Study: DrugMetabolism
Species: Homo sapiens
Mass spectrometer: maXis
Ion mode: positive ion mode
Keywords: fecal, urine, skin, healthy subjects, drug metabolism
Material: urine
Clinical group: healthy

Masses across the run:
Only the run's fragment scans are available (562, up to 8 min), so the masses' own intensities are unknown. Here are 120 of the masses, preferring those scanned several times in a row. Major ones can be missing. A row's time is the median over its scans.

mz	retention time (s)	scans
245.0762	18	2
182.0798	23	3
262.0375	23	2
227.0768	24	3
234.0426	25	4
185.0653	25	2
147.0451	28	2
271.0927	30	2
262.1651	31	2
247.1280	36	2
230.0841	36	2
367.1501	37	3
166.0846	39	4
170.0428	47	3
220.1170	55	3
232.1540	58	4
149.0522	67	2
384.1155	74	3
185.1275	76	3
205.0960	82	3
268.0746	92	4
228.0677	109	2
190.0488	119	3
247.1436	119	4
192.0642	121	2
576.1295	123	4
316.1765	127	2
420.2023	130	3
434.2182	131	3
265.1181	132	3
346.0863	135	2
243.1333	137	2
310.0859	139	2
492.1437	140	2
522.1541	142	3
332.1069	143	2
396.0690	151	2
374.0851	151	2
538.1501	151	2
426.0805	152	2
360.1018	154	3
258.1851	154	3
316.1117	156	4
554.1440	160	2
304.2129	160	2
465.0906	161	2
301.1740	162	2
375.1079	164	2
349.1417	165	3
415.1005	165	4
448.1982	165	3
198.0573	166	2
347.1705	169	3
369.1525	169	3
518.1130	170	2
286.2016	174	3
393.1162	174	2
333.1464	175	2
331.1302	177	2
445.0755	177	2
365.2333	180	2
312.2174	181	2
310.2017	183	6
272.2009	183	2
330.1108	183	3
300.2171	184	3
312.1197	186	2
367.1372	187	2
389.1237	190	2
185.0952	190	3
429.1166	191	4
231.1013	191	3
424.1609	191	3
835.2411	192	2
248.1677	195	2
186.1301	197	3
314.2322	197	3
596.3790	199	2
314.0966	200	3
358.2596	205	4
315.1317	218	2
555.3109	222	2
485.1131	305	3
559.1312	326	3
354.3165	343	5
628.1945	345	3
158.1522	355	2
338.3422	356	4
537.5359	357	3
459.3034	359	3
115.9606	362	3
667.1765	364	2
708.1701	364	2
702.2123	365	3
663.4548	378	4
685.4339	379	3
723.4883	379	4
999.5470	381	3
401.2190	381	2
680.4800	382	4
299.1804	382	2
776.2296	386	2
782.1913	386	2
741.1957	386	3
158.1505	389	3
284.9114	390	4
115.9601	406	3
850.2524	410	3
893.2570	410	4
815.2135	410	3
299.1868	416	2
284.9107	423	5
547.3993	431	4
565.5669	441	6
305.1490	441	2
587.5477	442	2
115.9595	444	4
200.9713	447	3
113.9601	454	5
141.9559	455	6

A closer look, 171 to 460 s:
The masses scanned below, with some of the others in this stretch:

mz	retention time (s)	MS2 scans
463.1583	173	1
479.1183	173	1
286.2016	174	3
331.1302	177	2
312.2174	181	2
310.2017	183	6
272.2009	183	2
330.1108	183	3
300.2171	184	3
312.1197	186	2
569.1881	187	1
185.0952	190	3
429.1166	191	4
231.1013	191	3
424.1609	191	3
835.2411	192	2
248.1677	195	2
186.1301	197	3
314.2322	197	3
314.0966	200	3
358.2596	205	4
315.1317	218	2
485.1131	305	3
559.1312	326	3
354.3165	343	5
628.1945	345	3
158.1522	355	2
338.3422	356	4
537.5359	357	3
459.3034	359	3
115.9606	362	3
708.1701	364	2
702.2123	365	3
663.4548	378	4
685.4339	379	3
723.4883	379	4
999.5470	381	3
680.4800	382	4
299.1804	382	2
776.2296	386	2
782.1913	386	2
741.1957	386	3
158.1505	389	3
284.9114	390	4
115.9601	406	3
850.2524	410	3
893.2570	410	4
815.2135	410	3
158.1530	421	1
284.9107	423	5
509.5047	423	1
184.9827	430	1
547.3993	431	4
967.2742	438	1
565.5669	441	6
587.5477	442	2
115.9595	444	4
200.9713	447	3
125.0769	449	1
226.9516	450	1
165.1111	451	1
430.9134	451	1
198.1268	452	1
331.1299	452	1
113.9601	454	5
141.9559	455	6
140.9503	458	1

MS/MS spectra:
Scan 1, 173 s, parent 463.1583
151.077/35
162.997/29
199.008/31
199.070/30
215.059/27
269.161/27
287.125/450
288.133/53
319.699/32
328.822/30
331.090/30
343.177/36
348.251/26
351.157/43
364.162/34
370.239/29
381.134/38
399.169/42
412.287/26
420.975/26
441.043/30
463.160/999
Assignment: Ion formula probably C21H28NaO10+. This scan alone may not settle the call.
Peak formulas, by exact mass:
- 287.125 C15H20NaO4+
- 343.177 C17H27O7+
- 351.157 C20H24NaO4+
- 463.160 C21H28NaO10+ (precursor)

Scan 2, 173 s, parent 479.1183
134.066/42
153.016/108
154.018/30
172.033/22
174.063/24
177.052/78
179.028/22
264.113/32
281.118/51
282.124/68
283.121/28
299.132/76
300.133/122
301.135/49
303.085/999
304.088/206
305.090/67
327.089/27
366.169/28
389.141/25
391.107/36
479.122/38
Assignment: Ion formula probably C22H23O12+.
Peak formulas, by exact mass:
- 153.016 C7H5O4+
- 281.118 C18H17O3+
- 303.085 C16H15O6+
- 479.122 C22H23O12+ (precursor)

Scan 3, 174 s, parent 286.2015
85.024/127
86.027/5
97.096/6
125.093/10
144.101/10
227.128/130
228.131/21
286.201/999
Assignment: Composition C15H28NO4+; not identified further. This scan alone may not settle the call.

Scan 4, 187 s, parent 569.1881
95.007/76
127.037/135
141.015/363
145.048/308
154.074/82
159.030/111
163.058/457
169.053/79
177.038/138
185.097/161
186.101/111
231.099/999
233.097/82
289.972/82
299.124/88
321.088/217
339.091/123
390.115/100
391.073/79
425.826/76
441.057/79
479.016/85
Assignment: Ion formula probably C26H33O14+.
Peak formulas, by exact mass:
- 127.037 C6H7O3+
- 145.048 C6H9O4+
- 159.030 C6H7O5+
- 163.058 C6H11O5+
- 177.038 C6H9O6+
- 231.099 C14H15O3+
- 233.097 C17H13O+
- 299.124 C18H19O4+
- 339.091 C12H19O11+

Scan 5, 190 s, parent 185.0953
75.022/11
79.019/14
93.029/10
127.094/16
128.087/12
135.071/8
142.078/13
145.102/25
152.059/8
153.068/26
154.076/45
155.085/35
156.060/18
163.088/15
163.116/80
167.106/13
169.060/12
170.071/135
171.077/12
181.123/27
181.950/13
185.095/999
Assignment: Composition C13H13O+; not identified further. May be an in-source fragment.
Peak formulas, by exact mass:
- 153.068 C12H9+ (CH4O lost)
- 155.085 C12H11+ (CH2O lost)
- 185.095 C13H13O+ (precursor)

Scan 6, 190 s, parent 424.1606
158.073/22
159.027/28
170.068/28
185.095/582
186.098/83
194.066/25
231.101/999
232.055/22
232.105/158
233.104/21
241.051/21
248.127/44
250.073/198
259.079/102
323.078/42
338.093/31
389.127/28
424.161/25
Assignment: Tentatively Naproxen Glucuronide, COc1ccc2cc(C(C)C(=O)OC3OC(C(=O)O)C(O)C(O)C3O)ccc2c1 or a related isomer (C20H22O9, [M+NH4]+).
Peak formulas, by exact mass:
- 185.095 C13H13O+
- 231.101 C14H15O3+
- 248.127 C14H18NO3+
- 259.079 C11H15O7+
- 424.161 C20H26NO9+ (precursor)

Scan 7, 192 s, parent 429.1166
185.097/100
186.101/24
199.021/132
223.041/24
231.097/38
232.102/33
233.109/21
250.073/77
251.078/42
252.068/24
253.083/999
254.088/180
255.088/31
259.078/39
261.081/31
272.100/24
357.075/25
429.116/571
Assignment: Comes out with scan 6, and the two masses fit one molecule, C20H22O9, as [M+NH4]+ there and [M+Na]+ here. That would make the ion C20H22NaO9+.
Peak formulas, by exact mass:
- 185.097 C13H13O+
- 253.083 C14H14NaO3+
- 429.116 C20H22NaO9+ (precursor)
Ranked candidates for C20H22O9 [M+Na]+:
- Naproxen Glucuronide, COc1ccc2cc(C(C)C(=O)OC3OC(C(=O)O)C(O)C(O)C3O)ccc2c1 (0.45)
- COc1ccc2cc(C(C)C(=O)OC3C(C(=O)O)OC(O)C(O)C3O)ccc2c1 (0.04)
- other (0.51)

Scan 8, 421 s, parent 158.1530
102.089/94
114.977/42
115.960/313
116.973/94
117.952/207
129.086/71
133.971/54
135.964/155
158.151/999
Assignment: Likely inorganic or metal-containing ion.

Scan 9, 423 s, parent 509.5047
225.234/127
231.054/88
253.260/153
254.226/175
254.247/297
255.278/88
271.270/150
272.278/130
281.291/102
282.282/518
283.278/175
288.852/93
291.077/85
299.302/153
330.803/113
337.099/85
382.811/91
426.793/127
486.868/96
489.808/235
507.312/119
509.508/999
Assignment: Composition C32H65N2O2+; not identified further. This scan alone may not settle the call.

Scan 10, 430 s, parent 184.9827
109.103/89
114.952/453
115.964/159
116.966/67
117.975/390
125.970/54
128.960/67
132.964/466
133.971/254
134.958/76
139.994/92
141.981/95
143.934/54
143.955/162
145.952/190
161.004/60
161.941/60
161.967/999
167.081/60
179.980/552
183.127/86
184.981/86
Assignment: Likely inorganic or metal-containing ion.

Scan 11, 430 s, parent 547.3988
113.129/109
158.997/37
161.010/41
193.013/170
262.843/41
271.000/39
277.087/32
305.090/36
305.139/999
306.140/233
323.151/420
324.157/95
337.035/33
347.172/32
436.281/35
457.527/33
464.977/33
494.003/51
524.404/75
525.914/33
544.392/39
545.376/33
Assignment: C33H55O6+; most likely C33H54O6 as [M+H]+. No structure assigned. This scan alone may not settle the call.
Peak formulas, by exact mass:
- 193.013 C9H5O5+
- 305.139 C17H21O5+

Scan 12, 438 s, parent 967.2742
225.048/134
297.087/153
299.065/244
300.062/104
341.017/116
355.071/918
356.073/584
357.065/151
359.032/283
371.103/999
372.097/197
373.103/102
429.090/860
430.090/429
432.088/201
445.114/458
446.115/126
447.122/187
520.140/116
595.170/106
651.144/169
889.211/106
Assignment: Likely siloxane background ion.

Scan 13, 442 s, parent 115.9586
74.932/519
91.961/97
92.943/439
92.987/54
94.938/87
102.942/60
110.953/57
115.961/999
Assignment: Likely inorganic or metal-containing ion.

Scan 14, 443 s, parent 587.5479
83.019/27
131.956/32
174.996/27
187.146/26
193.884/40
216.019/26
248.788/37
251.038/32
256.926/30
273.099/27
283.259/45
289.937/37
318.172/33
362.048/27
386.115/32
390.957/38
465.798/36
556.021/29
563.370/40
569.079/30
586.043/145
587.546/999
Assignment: Composition C36H72N2NaO2+; not identified further. Another ion of the same compound would help confirm this.

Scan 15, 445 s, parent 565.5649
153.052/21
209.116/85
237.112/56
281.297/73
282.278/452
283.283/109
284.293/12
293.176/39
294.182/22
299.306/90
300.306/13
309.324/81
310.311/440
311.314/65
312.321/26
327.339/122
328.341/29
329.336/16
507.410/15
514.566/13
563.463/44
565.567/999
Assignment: [M+H]+ of C36H72N2O2; probably N-[2-(hexadecanoylamino)ethyl]octadecanamide, CCCCCCCCCCCCCCCCCC(=O)NCCNC(=O)CCCCCCCCCCCCCCC or a near isomer.
Peak formulas, by exact mass:
- 281.297 C18H37N2+
- 282.278 C18H36NO+
- 299.306 C18H39N2O+
- 309.324 C20H41N2+
- 310.311 C20H40NO+
- 565.567 C36H73N2O2+ (precursor)

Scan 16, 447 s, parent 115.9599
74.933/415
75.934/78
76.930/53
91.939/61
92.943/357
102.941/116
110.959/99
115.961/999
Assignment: Likely inorganic or metal-containing ion.

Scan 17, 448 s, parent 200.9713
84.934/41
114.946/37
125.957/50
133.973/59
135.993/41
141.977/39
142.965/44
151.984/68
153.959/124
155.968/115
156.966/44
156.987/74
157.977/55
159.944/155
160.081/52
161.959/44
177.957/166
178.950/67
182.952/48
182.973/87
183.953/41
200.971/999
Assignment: Likely inorganic or metal-containing ion. This scan alone may not settle the call.

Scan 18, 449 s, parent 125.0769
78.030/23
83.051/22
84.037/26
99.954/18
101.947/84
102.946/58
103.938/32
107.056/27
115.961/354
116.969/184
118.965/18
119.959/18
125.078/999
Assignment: Likely inorganic or metal-containing ion.

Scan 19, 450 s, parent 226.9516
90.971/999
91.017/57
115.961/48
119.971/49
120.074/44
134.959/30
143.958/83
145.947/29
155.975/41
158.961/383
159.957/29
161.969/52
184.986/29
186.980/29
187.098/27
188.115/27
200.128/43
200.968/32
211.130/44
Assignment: Likely salt cluster ion.

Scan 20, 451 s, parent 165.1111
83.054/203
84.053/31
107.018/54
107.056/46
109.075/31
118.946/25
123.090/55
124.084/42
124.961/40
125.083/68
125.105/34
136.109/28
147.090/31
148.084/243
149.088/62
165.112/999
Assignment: Ion formula probably C6H14N4Na+. This spectrum alone may not be enough to confirm it.

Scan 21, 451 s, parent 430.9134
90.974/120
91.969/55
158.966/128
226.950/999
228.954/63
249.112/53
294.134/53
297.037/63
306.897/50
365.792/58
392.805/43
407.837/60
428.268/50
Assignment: Likely salt cluster ion.

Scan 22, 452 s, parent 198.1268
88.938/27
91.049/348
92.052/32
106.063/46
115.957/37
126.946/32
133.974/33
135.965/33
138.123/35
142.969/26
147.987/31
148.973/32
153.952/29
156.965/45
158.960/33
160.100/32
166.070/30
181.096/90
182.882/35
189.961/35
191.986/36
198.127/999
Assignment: Ion formula probably C14H16N+.

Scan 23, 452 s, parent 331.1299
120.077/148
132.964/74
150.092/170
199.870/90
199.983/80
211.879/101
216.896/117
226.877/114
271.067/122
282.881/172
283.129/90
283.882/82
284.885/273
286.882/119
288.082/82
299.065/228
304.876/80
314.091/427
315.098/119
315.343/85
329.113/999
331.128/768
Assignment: Ranked ion formulas (unconfirmed): C17H19N2O5+ 0.15.

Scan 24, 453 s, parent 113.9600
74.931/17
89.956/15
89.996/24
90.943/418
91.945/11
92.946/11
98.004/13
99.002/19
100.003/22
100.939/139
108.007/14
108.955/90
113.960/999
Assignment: Likely inorganic or metal-containing ion. This scan alone may not settle the call.

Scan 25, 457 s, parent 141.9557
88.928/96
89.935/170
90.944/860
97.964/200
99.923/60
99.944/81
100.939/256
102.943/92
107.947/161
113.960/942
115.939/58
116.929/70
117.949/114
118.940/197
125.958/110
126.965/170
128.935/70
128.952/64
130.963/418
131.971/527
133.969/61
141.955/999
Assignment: Likely inorganic or metal-containing ion.

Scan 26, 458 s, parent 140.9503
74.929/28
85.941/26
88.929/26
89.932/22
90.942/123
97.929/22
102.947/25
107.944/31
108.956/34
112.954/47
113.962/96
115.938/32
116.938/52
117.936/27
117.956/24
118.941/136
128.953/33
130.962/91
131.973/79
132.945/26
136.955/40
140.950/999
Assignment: Likely inorganic or metal-containing ion. This scan alone may not settle the call.

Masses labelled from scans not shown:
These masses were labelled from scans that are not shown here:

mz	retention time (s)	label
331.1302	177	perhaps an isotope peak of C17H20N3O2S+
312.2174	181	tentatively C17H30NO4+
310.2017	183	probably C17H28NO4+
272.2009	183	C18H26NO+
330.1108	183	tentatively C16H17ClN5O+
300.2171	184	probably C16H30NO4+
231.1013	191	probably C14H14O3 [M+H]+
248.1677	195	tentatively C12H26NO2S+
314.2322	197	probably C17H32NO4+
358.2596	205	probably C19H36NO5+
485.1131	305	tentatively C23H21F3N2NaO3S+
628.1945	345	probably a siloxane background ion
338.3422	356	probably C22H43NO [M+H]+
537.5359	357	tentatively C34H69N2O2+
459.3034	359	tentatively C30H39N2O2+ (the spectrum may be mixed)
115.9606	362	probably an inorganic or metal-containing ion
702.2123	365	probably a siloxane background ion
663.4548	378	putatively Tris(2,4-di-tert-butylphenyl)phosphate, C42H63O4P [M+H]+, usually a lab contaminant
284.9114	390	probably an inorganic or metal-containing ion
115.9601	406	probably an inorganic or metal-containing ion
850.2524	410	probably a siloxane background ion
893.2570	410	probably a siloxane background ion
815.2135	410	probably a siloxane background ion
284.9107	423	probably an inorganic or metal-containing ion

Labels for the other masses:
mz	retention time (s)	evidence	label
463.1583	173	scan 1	tentatively C21H28NaO10+
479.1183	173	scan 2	tentatively C22H23O12+
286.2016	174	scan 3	probably C15H28NO4+
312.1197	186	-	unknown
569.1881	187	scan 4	tentatively C26H33O14+
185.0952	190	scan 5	probably C13H13O+
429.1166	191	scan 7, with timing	probably [M+Na]+ of the molecule that gives 424.1609 (tentatively Naproxen Glucuronide or an isomer)
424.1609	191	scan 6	tentatively Naproxen Glucuronide or an isomer, C20H22O9 [M+NH4]+
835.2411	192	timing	probably [2M+Na]+ of the molecule that gives 424.1609 (tentatively Naproxen Glucuronide or an isomer)
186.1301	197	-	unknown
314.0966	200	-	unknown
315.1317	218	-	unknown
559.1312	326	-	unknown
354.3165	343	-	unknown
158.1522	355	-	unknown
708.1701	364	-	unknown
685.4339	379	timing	probably [M+Na]+ of the molecule that gives 663.4548 (putatively Tris(2,4-di-tert-butylphenyl)phosphate), usually a lab contaminant
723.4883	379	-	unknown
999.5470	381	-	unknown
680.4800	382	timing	probably [M+NH4]+ of the molecule that gives 663.4548 (putatively Tris(2,4-di-tert-butylphenyl)phosphate), usually a lab contaminant
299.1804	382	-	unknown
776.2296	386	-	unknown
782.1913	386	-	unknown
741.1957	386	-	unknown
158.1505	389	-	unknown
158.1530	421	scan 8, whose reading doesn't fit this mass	unknown
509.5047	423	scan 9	probably C32H65N2O2+
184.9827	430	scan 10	probably an inorganic or metal-containing ion
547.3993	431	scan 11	probably C33H54O6 [M+H]+
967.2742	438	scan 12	probably a siloxane background ion
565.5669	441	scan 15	likely N-[2-(hexadecanoylamino)ethyl]octadecanamide or an isomer, C36H72N2O2 [M+H]+, usually a lab contaminant
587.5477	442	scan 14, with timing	probably [M+Na]+ of the molecule that gives 565.5669 (likely N-[2-(hexadecanoylamino)ethyl]octadecanamide or an isomer), usually a lab contaminant
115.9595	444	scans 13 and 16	probably an inorganic or metal-containing ion
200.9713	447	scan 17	probably an inorganic or metal-containing ion
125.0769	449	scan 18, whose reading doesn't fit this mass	unknown
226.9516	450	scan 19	probably a salt cluster ion
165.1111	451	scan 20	tentatively C6H14N4Na+
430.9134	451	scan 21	probably a salt cluster ion
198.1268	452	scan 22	tentatively C14H16N+
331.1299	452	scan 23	unknown
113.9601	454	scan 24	probably an inorganic or metal-containing ion
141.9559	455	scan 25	probably an inorganic or metal-containing ion
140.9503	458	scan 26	probably an inorganic or metal-containing ion

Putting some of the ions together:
- At 191 s, 3 masses probably come from one molecule, tentatively Naproxen Glucuronide or an isomer (C20H22O9): 424.1609 [M+NH4]+, 429.1166 [M+Na]+ and 835.2411 [2M+Na]+.
- At 378 s, 3 masses probably come from one molecule, putatively Tris(2,4-di-tert-butylphenyl)phosphate (C42H63O4P), usually a lab contaminant: 663.4548 [M+H]+, 685.4339 [M+Na]+ and 680.4800 [M+NH4]+.
- At 441 s, 2 masses probably come from one molecule, likely N-[2-(hexadecanoylamino)ethyl]octadecanamide or an isomer (C36H72N2O2), usually a lab contaminant: 565.5669 [M+H]+ and 587.5477 [M+Na]+.